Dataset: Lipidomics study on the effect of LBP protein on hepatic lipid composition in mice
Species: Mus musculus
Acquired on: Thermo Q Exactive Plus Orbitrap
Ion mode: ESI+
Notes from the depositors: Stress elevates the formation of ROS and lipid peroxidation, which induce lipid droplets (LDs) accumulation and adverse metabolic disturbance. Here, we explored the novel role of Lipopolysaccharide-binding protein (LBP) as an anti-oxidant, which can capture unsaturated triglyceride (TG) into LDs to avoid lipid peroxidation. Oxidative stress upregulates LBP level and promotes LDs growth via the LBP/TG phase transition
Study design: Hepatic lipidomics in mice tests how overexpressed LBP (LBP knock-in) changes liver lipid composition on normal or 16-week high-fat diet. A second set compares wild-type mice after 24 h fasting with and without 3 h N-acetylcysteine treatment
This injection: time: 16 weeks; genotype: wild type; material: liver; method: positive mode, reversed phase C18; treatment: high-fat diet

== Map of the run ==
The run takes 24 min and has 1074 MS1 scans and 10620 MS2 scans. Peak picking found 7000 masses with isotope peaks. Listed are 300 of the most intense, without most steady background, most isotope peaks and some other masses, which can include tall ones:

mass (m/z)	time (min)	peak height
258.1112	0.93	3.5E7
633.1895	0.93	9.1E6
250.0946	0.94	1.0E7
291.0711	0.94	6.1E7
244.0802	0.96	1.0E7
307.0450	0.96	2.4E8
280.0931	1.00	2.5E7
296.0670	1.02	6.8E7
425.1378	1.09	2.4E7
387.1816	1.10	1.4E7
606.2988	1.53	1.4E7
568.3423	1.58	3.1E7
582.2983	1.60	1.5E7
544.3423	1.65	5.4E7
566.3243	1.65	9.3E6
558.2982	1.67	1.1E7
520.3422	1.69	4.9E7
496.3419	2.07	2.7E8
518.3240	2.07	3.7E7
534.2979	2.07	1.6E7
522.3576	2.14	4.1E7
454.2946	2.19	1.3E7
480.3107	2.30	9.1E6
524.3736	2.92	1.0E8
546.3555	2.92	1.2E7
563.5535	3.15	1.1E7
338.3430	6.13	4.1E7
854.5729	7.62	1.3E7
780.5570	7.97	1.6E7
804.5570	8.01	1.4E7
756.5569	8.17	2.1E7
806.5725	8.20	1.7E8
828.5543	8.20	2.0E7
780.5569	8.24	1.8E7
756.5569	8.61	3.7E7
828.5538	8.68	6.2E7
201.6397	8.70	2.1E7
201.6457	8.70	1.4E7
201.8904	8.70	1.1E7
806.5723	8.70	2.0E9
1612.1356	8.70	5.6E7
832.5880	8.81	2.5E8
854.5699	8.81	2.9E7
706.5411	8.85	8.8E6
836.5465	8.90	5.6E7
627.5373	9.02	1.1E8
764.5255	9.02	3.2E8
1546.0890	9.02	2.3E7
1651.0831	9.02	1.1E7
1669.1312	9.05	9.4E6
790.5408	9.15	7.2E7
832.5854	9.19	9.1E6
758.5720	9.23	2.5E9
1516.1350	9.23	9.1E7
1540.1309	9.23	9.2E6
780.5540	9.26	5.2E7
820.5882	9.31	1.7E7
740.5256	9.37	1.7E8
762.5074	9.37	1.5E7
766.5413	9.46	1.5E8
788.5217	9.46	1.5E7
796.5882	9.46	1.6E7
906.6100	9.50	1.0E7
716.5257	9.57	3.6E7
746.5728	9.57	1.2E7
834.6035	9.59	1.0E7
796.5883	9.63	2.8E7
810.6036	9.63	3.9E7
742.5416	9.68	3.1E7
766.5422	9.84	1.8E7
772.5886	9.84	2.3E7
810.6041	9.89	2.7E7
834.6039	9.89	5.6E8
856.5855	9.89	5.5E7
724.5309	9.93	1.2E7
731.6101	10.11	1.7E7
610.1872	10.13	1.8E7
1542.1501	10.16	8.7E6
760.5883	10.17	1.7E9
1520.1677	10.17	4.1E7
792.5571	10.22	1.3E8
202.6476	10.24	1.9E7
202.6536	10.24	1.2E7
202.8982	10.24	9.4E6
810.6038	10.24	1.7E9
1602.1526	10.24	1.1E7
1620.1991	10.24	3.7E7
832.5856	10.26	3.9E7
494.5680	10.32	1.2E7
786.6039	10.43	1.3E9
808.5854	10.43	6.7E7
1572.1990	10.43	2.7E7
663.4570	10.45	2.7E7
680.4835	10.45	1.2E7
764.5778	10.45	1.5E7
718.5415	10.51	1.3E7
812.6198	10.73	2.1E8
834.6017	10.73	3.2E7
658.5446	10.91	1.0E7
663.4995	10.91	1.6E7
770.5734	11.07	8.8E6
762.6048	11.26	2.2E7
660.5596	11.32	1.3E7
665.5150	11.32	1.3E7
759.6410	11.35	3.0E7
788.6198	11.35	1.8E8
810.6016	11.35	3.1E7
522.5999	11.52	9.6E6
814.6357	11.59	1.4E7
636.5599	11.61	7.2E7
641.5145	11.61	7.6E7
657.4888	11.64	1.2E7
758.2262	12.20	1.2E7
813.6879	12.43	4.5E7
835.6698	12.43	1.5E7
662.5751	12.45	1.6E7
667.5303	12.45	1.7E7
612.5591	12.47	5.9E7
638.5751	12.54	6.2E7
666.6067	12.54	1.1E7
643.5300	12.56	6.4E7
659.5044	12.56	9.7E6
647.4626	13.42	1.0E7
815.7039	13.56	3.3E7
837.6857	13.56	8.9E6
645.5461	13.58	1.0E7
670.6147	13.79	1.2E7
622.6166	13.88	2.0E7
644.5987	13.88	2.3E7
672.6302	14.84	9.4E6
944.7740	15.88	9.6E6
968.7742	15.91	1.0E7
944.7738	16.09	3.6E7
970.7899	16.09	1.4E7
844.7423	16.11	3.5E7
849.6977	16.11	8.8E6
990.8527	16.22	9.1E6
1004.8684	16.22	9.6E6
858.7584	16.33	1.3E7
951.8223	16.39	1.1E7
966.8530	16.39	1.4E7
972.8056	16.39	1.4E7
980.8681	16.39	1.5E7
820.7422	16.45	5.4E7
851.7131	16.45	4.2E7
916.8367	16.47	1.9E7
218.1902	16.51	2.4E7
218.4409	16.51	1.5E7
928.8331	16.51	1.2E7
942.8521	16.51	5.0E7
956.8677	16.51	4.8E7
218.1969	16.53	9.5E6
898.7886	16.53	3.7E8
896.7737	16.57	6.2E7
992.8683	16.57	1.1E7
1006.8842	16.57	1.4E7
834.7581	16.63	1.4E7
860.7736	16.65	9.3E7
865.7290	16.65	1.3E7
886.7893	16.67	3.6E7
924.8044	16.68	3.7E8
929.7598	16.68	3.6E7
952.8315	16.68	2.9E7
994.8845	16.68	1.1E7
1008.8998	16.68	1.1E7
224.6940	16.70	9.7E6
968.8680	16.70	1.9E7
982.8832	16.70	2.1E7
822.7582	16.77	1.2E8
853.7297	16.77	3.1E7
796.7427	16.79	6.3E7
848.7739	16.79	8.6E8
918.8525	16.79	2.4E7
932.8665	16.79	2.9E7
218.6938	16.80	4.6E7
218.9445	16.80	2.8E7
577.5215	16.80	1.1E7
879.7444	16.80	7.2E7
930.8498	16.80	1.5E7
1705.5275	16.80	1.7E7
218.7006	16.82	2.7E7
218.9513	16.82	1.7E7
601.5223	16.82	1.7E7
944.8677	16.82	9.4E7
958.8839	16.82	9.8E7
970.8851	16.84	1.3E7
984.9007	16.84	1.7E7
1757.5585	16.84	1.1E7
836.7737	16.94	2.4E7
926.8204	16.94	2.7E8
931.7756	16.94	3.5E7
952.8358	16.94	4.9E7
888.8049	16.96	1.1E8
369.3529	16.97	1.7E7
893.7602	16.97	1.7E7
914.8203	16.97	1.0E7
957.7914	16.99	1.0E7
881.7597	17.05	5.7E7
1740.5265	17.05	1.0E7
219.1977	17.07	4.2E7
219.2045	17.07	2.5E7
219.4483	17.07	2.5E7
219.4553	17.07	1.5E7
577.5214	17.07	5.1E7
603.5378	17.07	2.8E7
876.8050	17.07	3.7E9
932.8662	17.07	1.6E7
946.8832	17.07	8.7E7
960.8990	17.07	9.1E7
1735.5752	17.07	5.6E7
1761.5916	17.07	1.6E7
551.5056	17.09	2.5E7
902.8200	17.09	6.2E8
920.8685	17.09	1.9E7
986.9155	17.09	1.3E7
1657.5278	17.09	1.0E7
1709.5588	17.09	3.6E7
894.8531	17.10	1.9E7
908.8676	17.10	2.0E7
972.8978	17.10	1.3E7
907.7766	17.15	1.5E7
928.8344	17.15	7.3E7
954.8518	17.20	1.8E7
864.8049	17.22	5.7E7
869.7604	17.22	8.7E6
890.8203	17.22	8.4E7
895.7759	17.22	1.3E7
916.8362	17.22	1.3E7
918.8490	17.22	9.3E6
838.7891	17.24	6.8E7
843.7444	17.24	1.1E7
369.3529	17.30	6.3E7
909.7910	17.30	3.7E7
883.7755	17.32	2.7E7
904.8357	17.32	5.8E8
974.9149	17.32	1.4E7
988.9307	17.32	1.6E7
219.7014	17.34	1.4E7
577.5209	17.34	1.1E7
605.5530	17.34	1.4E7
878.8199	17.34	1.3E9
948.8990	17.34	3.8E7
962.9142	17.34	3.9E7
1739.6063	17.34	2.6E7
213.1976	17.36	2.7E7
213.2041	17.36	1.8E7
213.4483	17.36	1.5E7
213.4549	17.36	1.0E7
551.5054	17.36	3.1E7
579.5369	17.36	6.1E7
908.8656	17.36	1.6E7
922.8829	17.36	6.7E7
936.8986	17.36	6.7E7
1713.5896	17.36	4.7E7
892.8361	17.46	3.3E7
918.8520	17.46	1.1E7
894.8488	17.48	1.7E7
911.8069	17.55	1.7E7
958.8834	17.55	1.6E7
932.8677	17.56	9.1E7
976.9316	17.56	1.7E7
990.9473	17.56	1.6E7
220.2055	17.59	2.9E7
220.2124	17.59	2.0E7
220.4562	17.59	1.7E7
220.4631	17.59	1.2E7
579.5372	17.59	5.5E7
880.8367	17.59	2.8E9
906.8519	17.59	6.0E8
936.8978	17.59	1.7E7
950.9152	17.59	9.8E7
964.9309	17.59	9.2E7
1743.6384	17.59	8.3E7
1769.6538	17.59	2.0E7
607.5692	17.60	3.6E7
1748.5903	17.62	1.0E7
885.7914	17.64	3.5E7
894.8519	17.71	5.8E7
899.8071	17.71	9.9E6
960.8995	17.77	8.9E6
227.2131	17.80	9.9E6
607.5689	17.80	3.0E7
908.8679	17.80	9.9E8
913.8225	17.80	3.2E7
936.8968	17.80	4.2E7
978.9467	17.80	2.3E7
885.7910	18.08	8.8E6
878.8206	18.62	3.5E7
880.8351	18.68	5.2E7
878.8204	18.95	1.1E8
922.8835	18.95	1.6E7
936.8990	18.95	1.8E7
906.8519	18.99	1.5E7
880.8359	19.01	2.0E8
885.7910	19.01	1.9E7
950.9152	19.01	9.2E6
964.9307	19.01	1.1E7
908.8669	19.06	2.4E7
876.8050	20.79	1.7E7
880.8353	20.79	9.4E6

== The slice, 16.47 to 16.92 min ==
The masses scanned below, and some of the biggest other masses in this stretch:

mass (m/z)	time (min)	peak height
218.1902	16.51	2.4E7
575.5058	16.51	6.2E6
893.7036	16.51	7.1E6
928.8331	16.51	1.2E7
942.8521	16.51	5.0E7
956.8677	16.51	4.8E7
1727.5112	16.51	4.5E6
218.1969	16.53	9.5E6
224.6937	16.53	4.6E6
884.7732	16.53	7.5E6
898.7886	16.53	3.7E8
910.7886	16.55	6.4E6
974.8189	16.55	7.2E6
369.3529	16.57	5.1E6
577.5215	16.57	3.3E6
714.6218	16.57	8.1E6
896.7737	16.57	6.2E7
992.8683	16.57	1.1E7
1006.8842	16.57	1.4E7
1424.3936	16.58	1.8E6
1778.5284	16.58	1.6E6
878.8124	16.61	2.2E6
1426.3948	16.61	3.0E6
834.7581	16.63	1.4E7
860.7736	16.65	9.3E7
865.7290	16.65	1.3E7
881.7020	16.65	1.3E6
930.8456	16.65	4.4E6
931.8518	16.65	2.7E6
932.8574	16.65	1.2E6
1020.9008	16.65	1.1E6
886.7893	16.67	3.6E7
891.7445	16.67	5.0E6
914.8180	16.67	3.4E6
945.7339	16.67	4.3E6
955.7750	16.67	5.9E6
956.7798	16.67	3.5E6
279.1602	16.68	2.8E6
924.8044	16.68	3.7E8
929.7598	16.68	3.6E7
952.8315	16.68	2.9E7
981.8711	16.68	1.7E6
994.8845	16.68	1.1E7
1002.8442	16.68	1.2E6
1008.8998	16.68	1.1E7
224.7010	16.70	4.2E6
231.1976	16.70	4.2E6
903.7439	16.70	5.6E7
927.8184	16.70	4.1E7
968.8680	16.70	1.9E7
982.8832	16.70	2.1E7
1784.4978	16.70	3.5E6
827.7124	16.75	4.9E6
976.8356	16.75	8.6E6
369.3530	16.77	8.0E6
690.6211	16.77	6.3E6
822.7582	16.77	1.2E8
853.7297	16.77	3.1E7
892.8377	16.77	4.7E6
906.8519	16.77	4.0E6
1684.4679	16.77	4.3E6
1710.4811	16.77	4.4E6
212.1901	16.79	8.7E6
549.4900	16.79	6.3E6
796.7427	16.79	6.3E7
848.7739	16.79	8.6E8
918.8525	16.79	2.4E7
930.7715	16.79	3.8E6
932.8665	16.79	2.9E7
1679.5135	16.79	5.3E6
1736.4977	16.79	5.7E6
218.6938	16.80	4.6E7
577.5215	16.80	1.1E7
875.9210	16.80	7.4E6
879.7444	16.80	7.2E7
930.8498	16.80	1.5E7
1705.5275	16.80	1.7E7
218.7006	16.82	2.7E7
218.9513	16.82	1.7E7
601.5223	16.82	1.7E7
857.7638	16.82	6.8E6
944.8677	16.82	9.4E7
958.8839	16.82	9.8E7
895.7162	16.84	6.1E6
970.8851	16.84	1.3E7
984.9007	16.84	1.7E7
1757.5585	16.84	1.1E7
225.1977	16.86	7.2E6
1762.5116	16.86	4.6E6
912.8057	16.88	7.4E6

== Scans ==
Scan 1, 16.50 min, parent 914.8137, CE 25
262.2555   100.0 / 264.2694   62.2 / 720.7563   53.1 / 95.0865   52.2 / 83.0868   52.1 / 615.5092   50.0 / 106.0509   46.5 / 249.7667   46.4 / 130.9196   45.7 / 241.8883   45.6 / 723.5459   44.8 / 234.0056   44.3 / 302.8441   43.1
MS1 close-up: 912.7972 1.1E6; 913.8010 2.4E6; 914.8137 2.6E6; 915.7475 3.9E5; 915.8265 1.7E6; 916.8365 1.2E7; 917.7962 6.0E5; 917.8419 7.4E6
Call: Tentative composition C58H106NO6+. The selected precursor is its M+2 isotope peak.

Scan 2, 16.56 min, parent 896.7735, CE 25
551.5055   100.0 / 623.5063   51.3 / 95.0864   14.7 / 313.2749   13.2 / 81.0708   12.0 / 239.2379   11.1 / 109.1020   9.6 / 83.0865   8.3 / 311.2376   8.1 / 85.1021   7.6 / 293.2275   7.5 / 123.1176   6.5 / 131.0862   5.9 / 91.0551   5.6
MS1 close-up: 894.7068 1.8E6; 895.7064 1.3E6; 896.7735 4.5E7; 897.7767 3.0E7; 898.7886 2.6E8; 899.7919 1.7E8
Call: Level 3: TG 54:6 | C57H98O6 | [M+NH4]+.
Peaks:
  81.0708 C6H9+
  83.0865 C6H11+
  85.1021 C6H13+
  91.0551 C7H7+
  95.0864 C7H11+
  109.1020 C8H13+
  123.1176 C9H15+
  131.0862 C10H11+
  623.5063 C41H67O4+

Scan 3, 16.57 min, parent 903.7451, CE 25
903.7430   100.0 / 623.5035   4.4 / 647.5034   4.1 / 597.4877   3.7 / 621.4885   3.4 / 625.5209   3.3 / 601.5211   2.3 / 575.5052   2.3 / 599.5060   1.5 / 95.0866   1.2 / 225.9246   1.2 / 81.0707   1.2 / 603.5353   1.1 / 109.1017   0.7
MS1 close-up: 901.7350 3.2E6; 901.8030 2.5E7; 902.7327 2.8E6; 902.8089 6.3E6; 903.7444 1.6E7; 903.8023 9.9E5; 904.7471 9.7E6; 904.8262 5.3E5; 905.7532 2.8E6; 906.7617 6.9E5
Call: Small ions: 109.1017 C8H13+, 95.0866 C7H11+, 81.0707 C6H9+. No formula scored well. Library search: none.

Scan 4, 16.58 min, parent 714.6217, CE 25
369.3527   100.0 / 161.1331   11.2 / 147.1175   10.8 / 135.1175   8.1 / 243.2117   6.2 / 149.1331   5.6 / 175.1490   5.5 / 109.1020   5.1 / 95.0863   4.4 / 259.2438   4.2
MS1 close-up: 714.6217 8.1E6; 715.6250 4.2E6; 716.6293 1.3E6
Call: cholesteryl ester; CE 22:6; C49H76O2; [M+NH4]+.
Peaks:
  95.0863 C7H11+
  109.1020 C8H13+
  135.1175 C10H15+
  147.1175 C11H15+
  149.1331 C11H17+
  161.1331 C12H17+
  175.1490 C13H19+
  259.2438 C19H31+

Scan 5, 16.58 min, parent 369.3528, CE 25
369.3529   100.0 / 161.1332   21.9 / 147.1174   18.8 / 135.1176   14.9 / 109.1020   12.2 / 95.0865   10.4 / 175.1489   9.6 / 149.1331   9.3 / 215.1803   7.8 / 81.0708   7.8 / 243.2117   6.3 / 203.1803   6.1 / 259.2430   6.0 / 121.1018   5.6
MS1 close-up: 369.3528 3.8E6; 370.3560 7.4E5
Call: Tentatively Cholesterol, CC(C)CCCC(C)C1CCC2C3CC=C4CC(O)CCC4(C)C3CCC12C or a related isomer (C27H46O, [M+H-H2O]+). Estimated probability 0.61. Class: Steroids and steroid derivatives.
Peaks:
  81.0708 C6H9+
  95.0865 C7H11+
  109.1020 C8H13+
  121.1018 C9H13+
  135.1176 C10H15+
  147.1174 C11H15+
  149.1331 C11H17+
  161.1332 C12H17+
  175.1489 C13H19+
  203.1803 C15H23+
  215.1803 C16H23+
  369.3529 C27H45+ (precursor)
Candidates for C27H46O [M+H-H2O]+, with the chance of each:
  Cholesterol, CC(C)CCCC(C)C1CCC2C3CC=C4CC(O)CCC4(C)C3CCC12C, p=43%
  none of these, p=57%

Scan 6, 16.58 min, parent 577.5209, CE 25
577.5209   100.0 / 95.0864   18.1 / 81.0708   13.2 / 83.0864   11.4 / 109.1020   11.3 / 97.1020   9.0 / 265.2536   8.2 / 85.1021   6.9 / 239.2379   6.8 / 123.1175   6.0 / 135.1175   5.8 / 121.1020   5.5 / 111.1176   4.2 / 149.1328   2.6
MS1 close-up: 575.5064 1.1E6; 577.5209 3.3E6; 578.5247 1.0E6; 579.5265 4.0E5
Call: Composition C37H69O4+; not identified further. Estimated probability 1.00.
Peaks:
  81.0708 C6H9+
  83.0864 C6H11+
  85.1021 C6H13+
  95.0864 C7H11+
  97.1020 C7H13+
  109.1020 C8H13+
  111.1176 C8H15+
  121.1020 C9H13+
  123.1175 C9H15+
  135.1175 C10H15+
  149.1328 C11H17+
  577.5209 C37H69O4+ (precursor)

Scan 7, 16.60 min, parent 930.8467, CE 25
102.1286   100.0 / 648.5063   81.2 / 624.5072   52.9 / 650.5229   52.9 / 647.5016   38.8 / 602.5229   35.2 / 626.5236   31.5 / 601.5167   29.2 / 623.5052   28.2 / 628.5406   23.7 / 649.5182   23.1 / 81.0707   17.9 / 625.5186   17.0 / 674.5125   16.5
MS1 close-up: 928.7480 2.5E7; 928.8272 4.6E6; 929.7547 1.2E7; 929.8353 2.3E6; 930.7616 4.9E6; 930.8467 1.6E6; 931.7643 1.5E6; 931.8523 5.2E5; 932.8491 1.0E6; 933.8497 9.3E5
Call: Composition C57H113NNaO6+; not identified further. This ion alone may not settle the call. The spectrum may be mixed.

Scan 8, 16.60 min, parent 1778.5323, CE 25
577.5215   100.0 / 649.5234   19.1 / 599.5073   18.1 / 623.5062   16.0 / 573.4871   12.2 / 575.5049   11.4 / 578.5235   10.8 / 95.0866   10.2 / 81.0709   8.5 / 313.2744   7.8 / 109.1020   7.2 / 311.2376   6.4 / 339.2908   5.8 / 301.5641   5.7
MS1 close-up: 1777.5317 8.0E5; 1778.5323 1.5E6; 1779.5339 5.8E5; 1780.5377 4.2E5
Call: Tentative composition C118H201O10+. This ion alone may not settle the call. Some main peaks are unassigned, so the spectrum may be mixed.

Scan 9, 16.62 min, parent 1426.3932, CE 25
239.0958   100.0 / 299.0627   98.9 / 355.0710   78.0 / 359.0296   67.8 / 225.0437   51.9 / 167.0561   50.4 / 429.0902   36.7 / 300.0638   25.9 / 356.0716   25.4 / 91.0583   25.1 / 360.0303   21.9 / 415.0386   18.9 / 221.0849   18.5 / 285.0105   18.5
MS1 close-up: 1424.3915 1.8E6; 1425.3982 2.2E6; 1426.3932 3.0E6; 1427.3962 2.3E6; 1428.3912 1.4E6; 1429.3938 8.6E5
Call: Likely siloxane background ion. Estimated probability 0.95.

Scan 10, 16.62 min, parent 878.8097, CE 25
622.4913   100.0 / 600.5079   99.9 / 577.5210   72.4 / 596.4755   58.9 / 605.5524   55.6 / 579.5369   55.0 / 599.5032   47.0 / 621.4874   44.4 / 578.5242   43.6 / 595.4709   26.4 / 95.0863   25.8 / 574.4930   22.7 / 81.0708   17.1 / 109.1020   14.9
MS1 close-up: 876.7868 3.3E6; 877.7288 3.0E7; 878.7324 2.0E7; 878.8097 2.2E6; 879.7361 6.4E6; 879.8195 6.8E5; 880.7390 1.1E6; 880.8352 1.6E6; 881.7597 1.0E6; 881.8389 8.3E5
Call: Tentative composition C55H106NO6+. The selected precursor is its M+2 isotope peak. The spectrum may be mixed.

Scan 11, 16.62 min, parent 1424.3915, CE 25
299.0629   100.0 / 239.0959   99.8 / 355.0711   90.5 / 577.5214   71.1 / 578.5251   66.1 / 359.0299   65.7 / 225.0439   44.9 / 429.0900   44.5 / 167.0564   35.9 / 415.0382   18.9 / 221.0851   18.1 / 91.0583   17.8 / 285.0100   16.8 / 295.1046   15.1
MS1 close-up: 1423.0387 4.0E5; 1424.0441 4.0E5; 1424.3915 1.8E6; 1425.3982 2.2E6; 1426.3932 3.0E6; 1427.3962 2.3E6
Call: Likely siloxane background ion. Estimated probability 0.95.

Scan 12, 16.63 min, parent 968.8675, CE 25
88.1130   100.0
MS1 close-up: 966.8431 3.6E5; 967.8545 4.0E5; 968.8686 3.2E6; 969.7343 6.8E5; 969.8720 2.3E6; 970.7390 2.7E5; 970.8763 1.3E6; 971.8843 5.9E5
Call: Tentative composition C62H114NO6+. Estimated probability 0.83.

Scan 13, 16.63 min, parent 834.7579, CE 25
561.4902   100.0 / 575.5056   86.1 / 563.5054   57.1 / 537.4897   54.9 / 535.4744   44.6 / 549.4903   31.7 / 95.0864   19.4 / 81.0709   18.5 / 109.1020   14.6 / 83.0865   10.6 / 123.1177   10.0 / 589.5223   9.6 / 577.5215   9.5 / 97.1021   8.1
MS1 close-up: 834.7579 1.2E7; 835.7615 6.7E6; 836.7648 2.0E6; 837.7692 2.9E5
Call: triacylglycerol; TG 49:2; C52H96O6; [M+NH4]+. Only the total of carbons and double bonds is known.
Peaks:
  81.0709 C6H9+
  83.0865 C6H11+
  95.0864 C7H11+
  97.1021 C7H13+
  109.1020 C8H13+
  123.1177 C9H15+
  549.4903 C35H65O4+
  589.5223 C38H69O4+

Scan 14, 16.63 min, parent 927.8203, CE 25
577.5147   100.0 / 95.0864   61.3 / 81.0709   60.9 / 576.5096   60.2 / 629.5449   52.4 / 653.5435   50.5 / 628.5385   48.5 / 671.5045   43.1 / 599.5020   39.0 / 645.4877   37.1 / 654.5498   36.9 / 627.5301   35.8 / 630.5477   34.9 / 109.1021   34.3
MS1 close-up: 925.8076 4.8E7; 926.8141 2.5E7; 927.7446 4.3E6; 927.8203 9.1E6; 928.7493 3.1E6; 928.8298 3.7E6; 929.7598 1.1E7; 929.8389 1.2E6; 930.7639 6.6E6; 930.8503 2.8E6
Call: Composition C58H107N2O6+; not identified further. This ion alone may not settle the call. Estimated probability 0.92.
Peaks:
  81.0709 C6H9+
  95.0864 C7H11+
  109.1021 C8H13+
  629.5449 C40H71NO4+•
  645.4877 C38H65N2O6+
  653.5435 C42H71NO4+•
  654.5498 C42H72NO4+

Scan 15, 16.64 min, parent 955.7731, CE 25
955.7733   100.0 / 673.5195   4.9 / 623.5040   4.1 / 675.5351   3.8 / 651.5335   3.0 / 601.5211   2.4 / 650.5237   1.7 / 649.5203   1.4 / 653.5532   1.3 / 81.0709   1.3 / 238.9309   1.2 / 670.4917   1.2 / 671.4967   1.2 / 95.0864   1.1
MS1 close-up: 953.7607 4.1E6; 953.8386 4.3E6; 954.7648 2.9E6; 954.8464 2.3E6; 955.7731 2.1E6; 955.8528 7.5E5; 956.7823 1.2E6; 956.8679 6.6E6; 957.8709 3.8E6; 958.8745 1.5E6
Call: Small ions: 95.0864 C7H11+, 81.0709 C6H9+. No formula scored well. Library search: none.

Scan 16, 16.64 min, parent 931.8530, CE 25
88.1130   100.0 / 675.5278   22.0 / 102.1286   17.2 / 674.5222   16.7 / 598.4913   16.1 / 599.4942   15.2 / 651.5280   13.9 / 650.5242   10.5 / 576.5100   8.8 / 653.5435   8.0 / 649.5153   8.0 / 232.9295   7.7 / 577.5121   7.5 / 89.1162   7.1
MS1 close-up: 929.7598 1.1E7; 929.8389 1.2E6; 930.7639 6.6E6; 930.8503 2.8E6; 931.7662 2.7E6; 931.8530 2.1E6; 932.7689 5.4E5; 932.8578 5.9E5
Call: Composition C59H112NO6+; not identified further. The selected precursor is its M+1 isotope peak. Estimated probability 0.95. The spectrum may be mixed.

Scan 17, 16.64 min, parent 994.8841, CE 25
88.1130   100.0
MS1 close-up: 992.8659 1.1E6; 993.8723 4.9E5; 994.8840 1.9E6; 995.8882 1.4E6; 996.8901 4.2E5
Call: Tentative composition C64H116NO6+. A better scan would help confirm this. Estimated probability 0.71.

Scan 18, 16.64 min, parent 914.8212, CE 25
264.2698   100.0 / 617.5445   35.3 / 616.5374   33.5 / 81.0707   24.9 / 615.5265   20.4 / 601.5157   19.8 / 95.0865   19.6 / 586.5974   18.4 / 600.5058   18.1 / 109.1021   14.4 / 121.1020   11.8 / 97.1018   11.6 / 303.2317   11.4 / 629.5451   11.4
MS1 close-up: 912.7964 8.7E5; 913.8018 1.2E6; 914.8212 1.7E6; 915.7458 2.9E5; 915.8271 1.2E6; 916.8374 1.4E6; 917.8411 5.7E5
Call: Composition C58H108NO6+; not identified further. Estimated probability 1.00. Class: Glycerolipids.
Peaks:
  81.0707 C6H9+
  95.0865 C7H11+
  97.1018 C7H13+
  109.1021 C8H13+
  121.1020 C9H13+
  264.2698 C18H34N+
  586.5974 C40H76NO+
  600.5058 C38H66NO4+
  615.5265 C39H69NO4+•
  616.5374 C39H70NO4+
  617.5445 C39H71NO4+•
  629.5451 C40H71NO4+•

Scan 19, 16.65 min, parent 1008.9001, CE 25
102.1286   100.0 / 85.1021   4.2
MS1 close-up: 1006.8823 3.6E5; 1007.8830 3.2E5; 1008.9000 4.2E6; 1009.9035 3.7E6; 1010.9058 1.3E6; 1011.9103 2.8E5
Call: Composition C65H118NO6+; not identified further. Estimated probability 0.95.
Peaks:
  85.1021 C6H13+

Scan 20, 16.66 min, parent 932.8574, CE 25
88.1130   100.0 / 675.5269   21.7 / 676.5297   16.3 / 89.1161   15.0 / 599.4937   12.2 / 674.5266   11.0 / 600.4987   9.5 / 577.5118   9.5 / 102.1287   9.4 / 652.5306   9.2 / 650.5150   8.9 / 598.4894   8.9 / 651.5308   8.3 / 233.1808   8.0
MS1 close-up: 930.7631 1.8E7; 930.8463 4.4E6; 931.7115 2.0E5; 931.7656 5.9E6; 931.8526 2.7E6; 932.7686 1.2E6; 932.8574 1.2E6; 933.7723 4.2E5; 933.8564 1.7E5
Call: Composition C59H112NO6+; not identified further. The selected precursor is its M+2 isotope peak. Estimated probability 0.93. The spectrum may be mixed.

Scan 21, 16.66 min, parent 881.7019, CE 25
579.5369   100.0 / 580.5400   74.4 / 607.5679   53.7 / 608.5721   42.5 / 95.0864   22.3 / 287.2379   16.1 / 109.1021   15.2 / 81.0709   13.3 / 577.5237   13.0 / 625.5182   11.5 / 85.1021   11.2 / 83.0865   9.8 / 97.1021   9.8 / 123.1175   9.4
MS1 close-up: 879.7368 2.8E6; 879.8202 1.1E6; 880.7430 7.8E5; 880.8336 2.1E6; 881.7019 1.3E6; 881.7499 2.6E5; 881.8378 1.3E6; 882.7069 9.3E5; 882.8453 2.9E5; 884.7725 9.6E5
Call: Tentative composition C54H98KO6+. Estimated probability 0.86. Class: Glycerolipids. This ion alone may not settle the call. The spectrum may be mixed.
Peaks:
  81.0709 C6H9+
  83.0865 C6H11+
  85.1021 C6H13+
  95.0864 C7H11+
  97.1021 C7H13+
  109.1021 C8H13+
  123.1175 C9H15+
  577.5237 C37H69O4+

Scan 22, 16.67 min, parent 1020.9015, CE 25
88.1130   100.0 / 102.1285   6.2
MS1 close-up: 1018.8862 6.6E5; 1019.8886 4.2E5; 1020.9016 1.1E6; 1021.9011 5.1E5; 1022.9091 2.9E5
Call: Small ions: 102.1285 C6H16N+, 88.1130 C5H14N+. No formula scored well. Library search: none.

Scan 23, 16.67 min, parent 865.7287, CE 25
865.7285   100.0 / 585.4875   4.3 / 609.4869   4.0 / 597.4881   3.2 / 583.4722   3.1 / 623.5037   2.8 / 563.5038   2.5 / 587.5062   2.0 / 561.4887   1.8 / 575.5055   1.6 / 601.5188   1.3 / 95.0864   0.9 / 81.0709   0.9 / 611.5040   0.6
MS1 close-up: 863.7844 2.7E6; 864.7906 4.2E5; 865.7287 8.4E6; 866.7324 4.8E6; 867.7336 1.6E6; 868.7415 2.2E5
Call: Comes out with scan 21, and the two masses fit one molecule, C54H98O6, as [M+K]+ there and [M+Na]+ here. The ion is then C54H98NaO6+.

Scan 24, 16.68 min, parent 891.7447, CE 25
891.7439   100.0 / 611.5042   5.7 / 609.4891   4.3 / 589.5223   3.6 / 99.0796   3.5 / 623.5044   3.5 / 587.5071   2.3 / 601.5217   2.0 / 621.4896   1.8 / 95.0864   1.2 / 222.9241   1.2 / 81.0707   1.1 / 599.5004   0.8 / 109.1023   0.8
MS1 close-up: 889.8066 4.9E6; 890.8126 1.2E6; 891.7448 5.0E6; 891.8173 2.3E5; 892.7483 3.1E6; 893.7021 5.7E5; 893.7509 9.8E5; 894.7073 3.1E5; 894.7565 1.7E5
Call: Tentative composition C56H100NaO6+.
Peaks:
  81.0707 C6H9+
  95.0864 C7H11+
  109.1023 C8H13+
  601.5217 C37H70NaO4+
  609.4891 C38H66NaO4+
  611.5042 C38H68NaO4+
  621.4896 C39H66NaO4+
  623.5044 C39H68NaO4+
  891.7439 C56H100NaO6+ (precursor)

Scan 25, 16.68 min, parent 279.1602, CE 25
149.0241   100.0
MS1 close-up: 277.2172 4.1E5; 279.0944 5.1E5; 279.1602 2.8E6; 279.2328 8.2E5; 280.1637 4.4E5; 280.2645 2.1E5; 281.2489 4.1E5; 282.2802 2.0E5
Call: Likely formula C16H22O4 ([M+H]+, ion C16H23O4+). Estimated probability 0.98. Class: Benzene and substituted derivatives.
Peaks:
  149.0241 C8H5O3+

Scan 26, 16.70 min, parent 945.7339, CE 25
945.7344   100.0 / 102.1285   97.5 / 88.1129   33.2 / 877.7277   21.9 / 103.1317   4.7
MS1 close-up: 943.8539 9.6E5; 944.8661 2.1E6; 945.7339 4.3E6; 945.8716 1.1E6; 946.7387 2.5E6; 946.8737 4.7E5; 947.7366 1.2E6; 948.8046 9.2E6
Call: Composition C59H102KO6+; not identified further. This ion alone may not settle the call. Some main peaks are unassigned, so the spectrum may be mixed.

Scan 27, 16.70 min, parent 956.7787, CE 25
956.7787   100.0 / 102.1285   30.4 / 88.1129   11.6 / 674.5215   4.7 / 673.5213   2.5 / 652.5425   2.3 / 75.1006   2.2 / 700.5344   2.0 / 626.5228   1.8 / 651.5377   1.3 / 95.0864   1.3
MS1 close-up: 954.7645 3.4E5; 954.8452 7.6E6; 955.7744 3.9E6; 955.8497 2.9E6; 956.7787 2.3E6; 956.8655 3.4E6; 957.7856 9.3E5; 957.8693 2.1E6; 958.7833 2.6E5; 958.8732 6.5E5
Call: Tentative composition C61H104NaO6+. The selected precursor is its M+1 isotope peak. The spectrum may be mixed.

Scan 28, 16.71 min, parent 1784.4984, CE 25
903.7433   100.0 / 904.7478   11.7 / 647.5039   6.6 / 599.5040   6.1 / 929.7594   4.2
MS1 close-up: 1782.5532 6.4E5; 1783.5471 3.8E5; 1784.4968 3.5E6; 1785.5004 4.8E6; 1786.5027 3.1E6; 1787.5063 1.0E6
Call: Composition C114H200NaO12+; not identified further. This ion alone may not settle the call. Some main peaks are unassigned, so the spectrum may be mixed.

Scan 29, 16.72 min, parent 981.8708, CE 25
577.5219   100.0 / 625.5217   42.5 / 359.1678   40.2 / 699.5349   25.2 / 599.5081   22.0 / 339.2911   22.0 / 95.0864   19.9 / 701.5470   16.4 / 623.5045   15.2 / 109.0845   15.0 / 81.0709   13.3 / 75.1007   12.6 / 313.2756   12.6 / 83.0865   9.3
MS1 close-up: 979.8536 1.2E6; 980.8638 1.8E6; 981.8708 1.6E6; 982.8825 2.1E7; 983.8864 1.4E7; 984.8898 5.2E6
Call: Tentative composition C63H114NO6+.

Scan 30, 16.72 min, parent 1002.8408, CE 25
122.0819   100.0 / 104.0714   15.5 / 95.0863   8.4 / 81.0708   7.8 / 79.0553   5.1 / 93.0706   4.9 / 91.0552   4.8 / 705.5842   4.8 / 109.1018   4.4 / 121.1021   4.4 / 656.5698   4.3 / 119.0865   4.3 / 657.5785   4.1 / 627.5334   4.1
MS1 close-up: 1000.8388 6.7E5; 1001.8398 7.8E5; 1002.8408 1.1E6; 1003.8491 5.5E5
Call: Tentative composition C65H110NO6+. The selected precursor is its M+2 isotope peak. Estimated probability 0.54.

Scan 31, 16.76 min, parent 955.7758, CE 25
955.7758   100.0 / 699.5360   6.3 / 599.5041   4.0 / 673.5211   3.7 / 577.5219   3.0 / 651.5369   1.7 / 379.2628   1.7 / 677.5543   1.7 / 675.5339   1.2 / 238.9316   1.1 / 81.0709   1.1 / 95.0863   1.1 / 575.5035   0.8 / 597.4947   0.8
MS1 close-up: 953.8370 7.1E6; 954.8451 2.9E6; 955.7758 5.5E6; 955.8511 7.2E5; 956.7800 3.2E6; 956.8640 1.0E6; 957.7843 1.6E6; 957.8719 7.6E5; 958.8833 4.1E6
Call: Likely formula C61H104O6 ([M+Na]+, ion C61H104NaO6+). A better scan would help confirm this. Estimated probability 0.84.
Peaks:
  81.0709 C6H9+
  95.0863 C7H11+
  379.2628 C24H36NaO2+
  597.4947 C39H65O4+
  599.5041 C37H68NaO4+
  651.5369 C41H72NaO4+
  673.5211 C43H70NaO4+
  699.5360 C45H72NaO4+
  955.7758 C61H104NaO6+ (precursor)

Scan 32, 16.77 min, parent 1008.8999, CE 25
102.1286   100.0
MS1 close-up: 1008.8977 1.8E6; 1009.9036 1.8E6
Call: Composition C65H118NO6+; not identified further. Estimated probability 0.95. Class: Glycerolipids.

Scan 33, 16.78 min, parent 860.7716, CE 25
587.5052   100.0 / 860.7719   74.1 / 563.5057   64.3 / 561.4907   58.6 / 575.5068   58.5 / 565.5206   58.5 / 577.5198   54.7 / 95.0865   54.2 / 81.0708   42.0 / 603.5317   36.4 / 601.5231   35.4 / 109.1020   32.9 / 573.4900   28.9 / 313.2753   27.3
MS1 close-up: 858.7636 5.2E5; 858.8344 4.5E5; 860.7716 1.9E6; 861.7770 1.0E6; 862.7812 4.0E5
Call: Appears at about the same time as scan 21, and the two masses fit one molecule, C54H98O6, as [M+K]+ there and [M+NH4]+ here. Lipid: TG 51:3 (C54H98O6, [M+NH4]+).
Peaks:
  81.0708 C6H9+
  95.0865 C7H11+
  109.1020 C8H13+
  313.2753 C19H37O3+
  561.4907 C36H65O4+
  575.5068 C37H67O4+
  601.5231 C39H69O4+
  860.7719 C54H102NO6+ (precursor)

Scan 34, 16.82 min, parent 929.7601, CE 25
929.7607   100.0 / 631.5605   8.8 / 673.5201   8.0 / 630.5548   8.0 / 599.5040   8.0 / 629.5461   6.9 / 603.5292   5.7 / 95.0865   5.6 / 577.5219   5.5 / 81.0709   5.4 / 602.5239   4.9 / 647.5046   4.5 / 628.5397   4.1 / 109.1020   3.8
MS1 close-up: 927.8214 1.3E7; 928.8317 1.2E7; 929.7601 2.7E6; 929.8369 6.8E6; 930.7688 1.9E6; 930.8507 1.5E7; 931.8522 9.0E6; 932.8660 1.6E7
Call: Comes out with scan 26, and the two masses fit one molecule, C59H102O6, as [M+K]+ there and [M+Na]+ here. That would make the ion C59H102NaO6+.
Peaks:
  81.0709 C6H9+
  95.0865 C7H11+
  109.1020 C8H13+
  599.5040 C37H68NaO4+
  647.5046 C41H68NaO4+
  673.5201 C43H70NaO4+
  929.7607 C59H102NaO6+ (precursor)

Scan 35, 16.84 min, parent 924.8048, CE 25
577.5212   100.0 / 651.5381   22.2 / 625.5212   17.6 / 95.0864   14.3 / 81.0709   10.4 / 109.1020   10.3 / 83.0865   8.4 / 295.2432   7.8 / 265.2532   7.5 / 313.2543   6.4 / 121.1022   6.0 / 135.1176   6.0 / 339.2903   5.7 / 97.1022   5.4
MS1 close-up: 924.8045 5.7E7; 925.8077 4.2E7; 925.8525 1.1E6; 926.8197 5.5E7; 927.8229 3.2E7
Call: Elutes with scan 26, and the two masses fit one molecule, C59H102O6, as [M+K]+ there and [M+NH4]+ here. [M+NH4]+ of TG 56:6, C59H102O6 (rule-based lipid annotation).
Peaks:
  81.0709 C6H9+
  83.0865 C6H11+
  95.0864 C7H11+
  97.1022 C7H13+
  109.1020 C8H13+
  121.1022 C9H13+
  135.1176 C10H15+
  313.2543 C22H33O+
  651.5381 C43H71O4+

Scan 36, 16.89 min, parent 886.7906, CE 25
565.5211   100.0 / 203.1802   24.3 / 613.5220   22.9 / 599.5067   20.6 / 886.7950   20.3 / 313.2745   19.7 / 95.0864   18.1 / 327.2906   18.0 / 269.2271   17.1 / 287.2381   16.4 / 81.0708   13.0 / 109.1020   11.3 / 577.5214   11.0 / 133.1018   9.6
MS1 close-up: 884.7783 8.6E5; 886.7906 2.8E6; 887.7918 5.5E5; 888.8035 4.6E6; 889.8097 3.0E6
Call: [M+NH4]+ of TG 53:4, C56H100O6 (rule-based lipid annotation).
Peaks:
  81.0708 C6H9+
  95.0864 C7H11+
  109.1020 C8H13+
  133.1018 C10H13+
  203.1802 C15H23+
  599.5067 C39H67O4+
  613.5220 C40H69O4+
  886.7950 C56H104NO6+ (precursor)

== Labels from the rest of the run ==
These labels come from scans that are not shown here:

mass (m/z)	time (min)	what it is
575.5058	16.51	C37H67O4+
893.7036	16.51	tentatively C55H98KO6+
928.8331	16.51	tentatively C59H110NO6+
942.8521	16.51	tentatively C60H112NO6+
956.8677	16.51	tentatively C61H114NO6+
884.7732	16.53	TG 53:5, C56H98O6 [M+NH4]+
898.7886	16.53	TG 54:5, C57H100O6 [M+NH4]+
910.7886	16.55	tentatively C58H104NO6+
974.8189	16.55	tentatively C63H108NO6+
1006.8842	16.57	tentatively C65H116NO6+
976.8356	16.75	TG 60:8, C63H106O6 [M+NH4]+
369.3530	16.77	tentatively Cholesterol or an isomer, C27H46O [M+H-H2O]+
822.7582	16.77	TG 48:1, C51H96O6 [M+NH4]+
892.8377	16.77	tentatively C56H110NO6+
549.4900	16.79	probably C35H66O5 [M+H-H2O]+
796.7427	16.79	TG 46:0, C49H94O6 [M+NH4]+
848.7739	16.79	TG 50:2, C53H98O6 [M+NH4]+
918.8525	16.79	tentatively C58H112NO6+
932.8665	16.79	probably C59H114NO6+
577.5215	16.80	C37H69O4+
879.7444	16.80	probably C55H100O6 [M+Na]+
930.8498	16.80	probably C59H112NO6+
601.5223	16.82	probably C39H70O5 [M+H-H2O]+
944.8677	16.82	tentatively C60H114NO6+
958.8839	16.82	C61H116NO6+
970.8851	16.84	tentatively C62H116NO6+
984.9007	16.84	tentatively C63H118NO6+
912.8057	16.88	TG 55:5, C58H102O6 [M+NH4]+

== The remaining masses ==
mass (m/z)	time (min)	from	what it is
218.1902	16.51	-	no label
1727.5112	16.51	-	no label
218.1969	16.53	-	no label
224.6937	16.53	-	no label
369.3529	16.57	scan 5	tentatively Cholesterol or an isomer, C27H46O [M+H-H2O]+
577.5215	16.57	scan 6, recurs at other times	C37H69O4+ (perhaps background, or a peak's tail)
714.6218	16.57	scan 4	CE 22:6, C49H76O2 [M+NH4]+
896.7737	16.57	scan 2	TG 54:6, C57H98O6 [M+NH4]+
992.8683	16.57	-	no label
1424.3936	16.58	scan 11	probably a siloxane background ion
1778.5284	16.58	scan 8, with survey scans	probably an isotope peak of 1777.5270, and not the ion that its scan alone suggests
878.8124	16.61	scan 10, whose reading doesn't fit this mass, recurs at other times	no label (perhaps background, or a peak's tail)
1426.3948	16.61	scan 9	probably a siloxane background ion
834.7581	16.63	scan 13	TG 49:2, C52H96O6 [M+NH4]+
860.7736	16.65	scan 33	TG 51:3, C54H98O6 [M+NH4]+
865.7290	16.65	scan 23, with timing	probably [M+Na]+ of the molecule that gives 860.7736 (TG 51:3)
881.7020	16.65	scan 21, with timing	probably [M+K]+ of the molecule that gives 860.7736 (TG 51:3)
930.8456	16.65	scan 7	probably C57H113NNaO6+ (the spectrum may be mixed)
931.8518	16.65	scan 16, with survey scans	probably an isotope peak of 930.8456
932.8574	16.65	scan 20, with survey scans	probably an isotope peak of 930.8456
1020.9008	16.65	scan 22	no label
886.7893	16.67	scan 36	TG 53:4, C56H100O6 [M+NH4]+
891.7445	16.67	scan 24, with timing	probably [M+Na]+ of the molecule that gives 886.7893 (TG 53:4)
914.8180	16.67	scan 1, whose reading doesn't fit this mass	no label
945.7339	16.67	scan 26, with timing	probably [M+K]+ of the molecule that gives 924.8044 (TG 56:6)
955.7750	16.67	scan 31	probably C61H104O6 [M+Na]+
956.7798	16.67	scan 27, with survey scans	probably an isotope peak of 955.7750
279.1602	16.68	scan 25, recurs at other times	probably C16H22O4 [M+H]+ (perhaps background, or a peak's tail)
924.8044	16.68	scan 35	TG 56:6, C59H102O6 [M+NH4]+
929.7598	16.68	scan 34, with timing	probably [M+Na]+ of the molecule that gives 924.8044 (TG 56:6)
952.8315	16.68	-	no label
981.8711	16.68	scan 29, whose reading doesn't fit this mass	no label
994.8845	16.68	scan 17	tentatively C64H116NO6+
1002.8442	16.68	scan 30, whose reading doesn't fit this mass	no label
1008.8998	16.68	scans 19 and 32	C65H118NO6+
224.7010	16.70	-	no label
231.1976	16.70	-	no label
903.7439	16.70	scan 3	no label
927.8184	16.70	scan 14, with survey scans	probably an isotope peak of 924.8044, and not the ion that its scan alone suggests
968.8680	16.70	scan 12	tentatively C62H114NO6+
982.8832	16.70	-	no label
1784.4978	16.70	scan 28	probably C114H200NaO12+ (the spectrum may be mixed)
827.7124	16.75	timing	probably [M+Na]+ of the molecule that gives 822.7582 (TG 48:1)
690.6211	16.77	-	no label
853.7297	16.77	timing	probably [M+Na]+ of the molecule that gives 848.7739 (TG 50:2)
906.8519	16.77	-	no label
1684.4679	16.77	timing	probably [2M+Na]+ of the molecule that gives 848.7739 (TG 50:2)
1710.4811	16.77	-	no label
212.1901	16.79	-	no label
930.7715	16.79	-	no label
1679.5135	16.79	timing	probably [2M+NH4]+ of the molecule that gives 848.7739 (TG 50:2)
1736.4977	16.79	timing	probably [2M+Na]+ of the molecule that gives 879.7444 (C55H100O6)
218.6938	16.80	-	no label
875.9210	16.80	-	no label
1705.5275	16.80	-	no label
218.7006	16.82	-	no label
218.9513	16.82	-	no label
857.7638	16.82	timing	probably [M+H]+ of the molecule that gives 879.7444 (C55H100O6)
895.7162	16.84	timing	probably [M+K]+ of the molecule that gives 879.7444 (C55H100O6)
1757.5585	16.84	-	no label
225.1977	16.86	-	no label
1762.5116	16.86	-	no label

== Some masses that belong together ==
- At 16.65 min, 3 masses probably come from one molecule, TG 51:3 (C54H98O6): 860.7736 [M+NH4]+, 865.7290 [M+Na]+ and 881.7020 [M+K]+.
- At 16.67 min, 2 masses probably come from one molecule, TG 53:4 (C56H100O6): 886.7893 [M+NH4]+ and 891.7445 [M+Na]+.
- At 16.68 min, 3 masses probably come from one molecule, TG 56:6 (C59H102O6): 924.8044 [M+NH4]+, 929.7598 [M+Na]+ and 945.7339 [M+K]+.
- At 16.77 min, 2 masses probably come from one molecule, TG 48:1 (C51H96O6): 822.7582 [M+NH4]+ and 827.7124 [M+Na]+.
- At 16.79 min, 4 masses probably come from one molecule, TG 50:2 (C53H98O6): 848.7739 [M+NH4]+, 853.7297 [M+Na]+, 1684.4679 [2M+Na]+ and 1679.5135 [2M+NH4]+.
- At 16.80 min, 4 masses probably come from one molecule, C55H100O6: 879.7444 [M+Na]+, 857.7638 [M+H]+, 895.7162 [M+K]+ and 1736.4977 [2M+Na]+.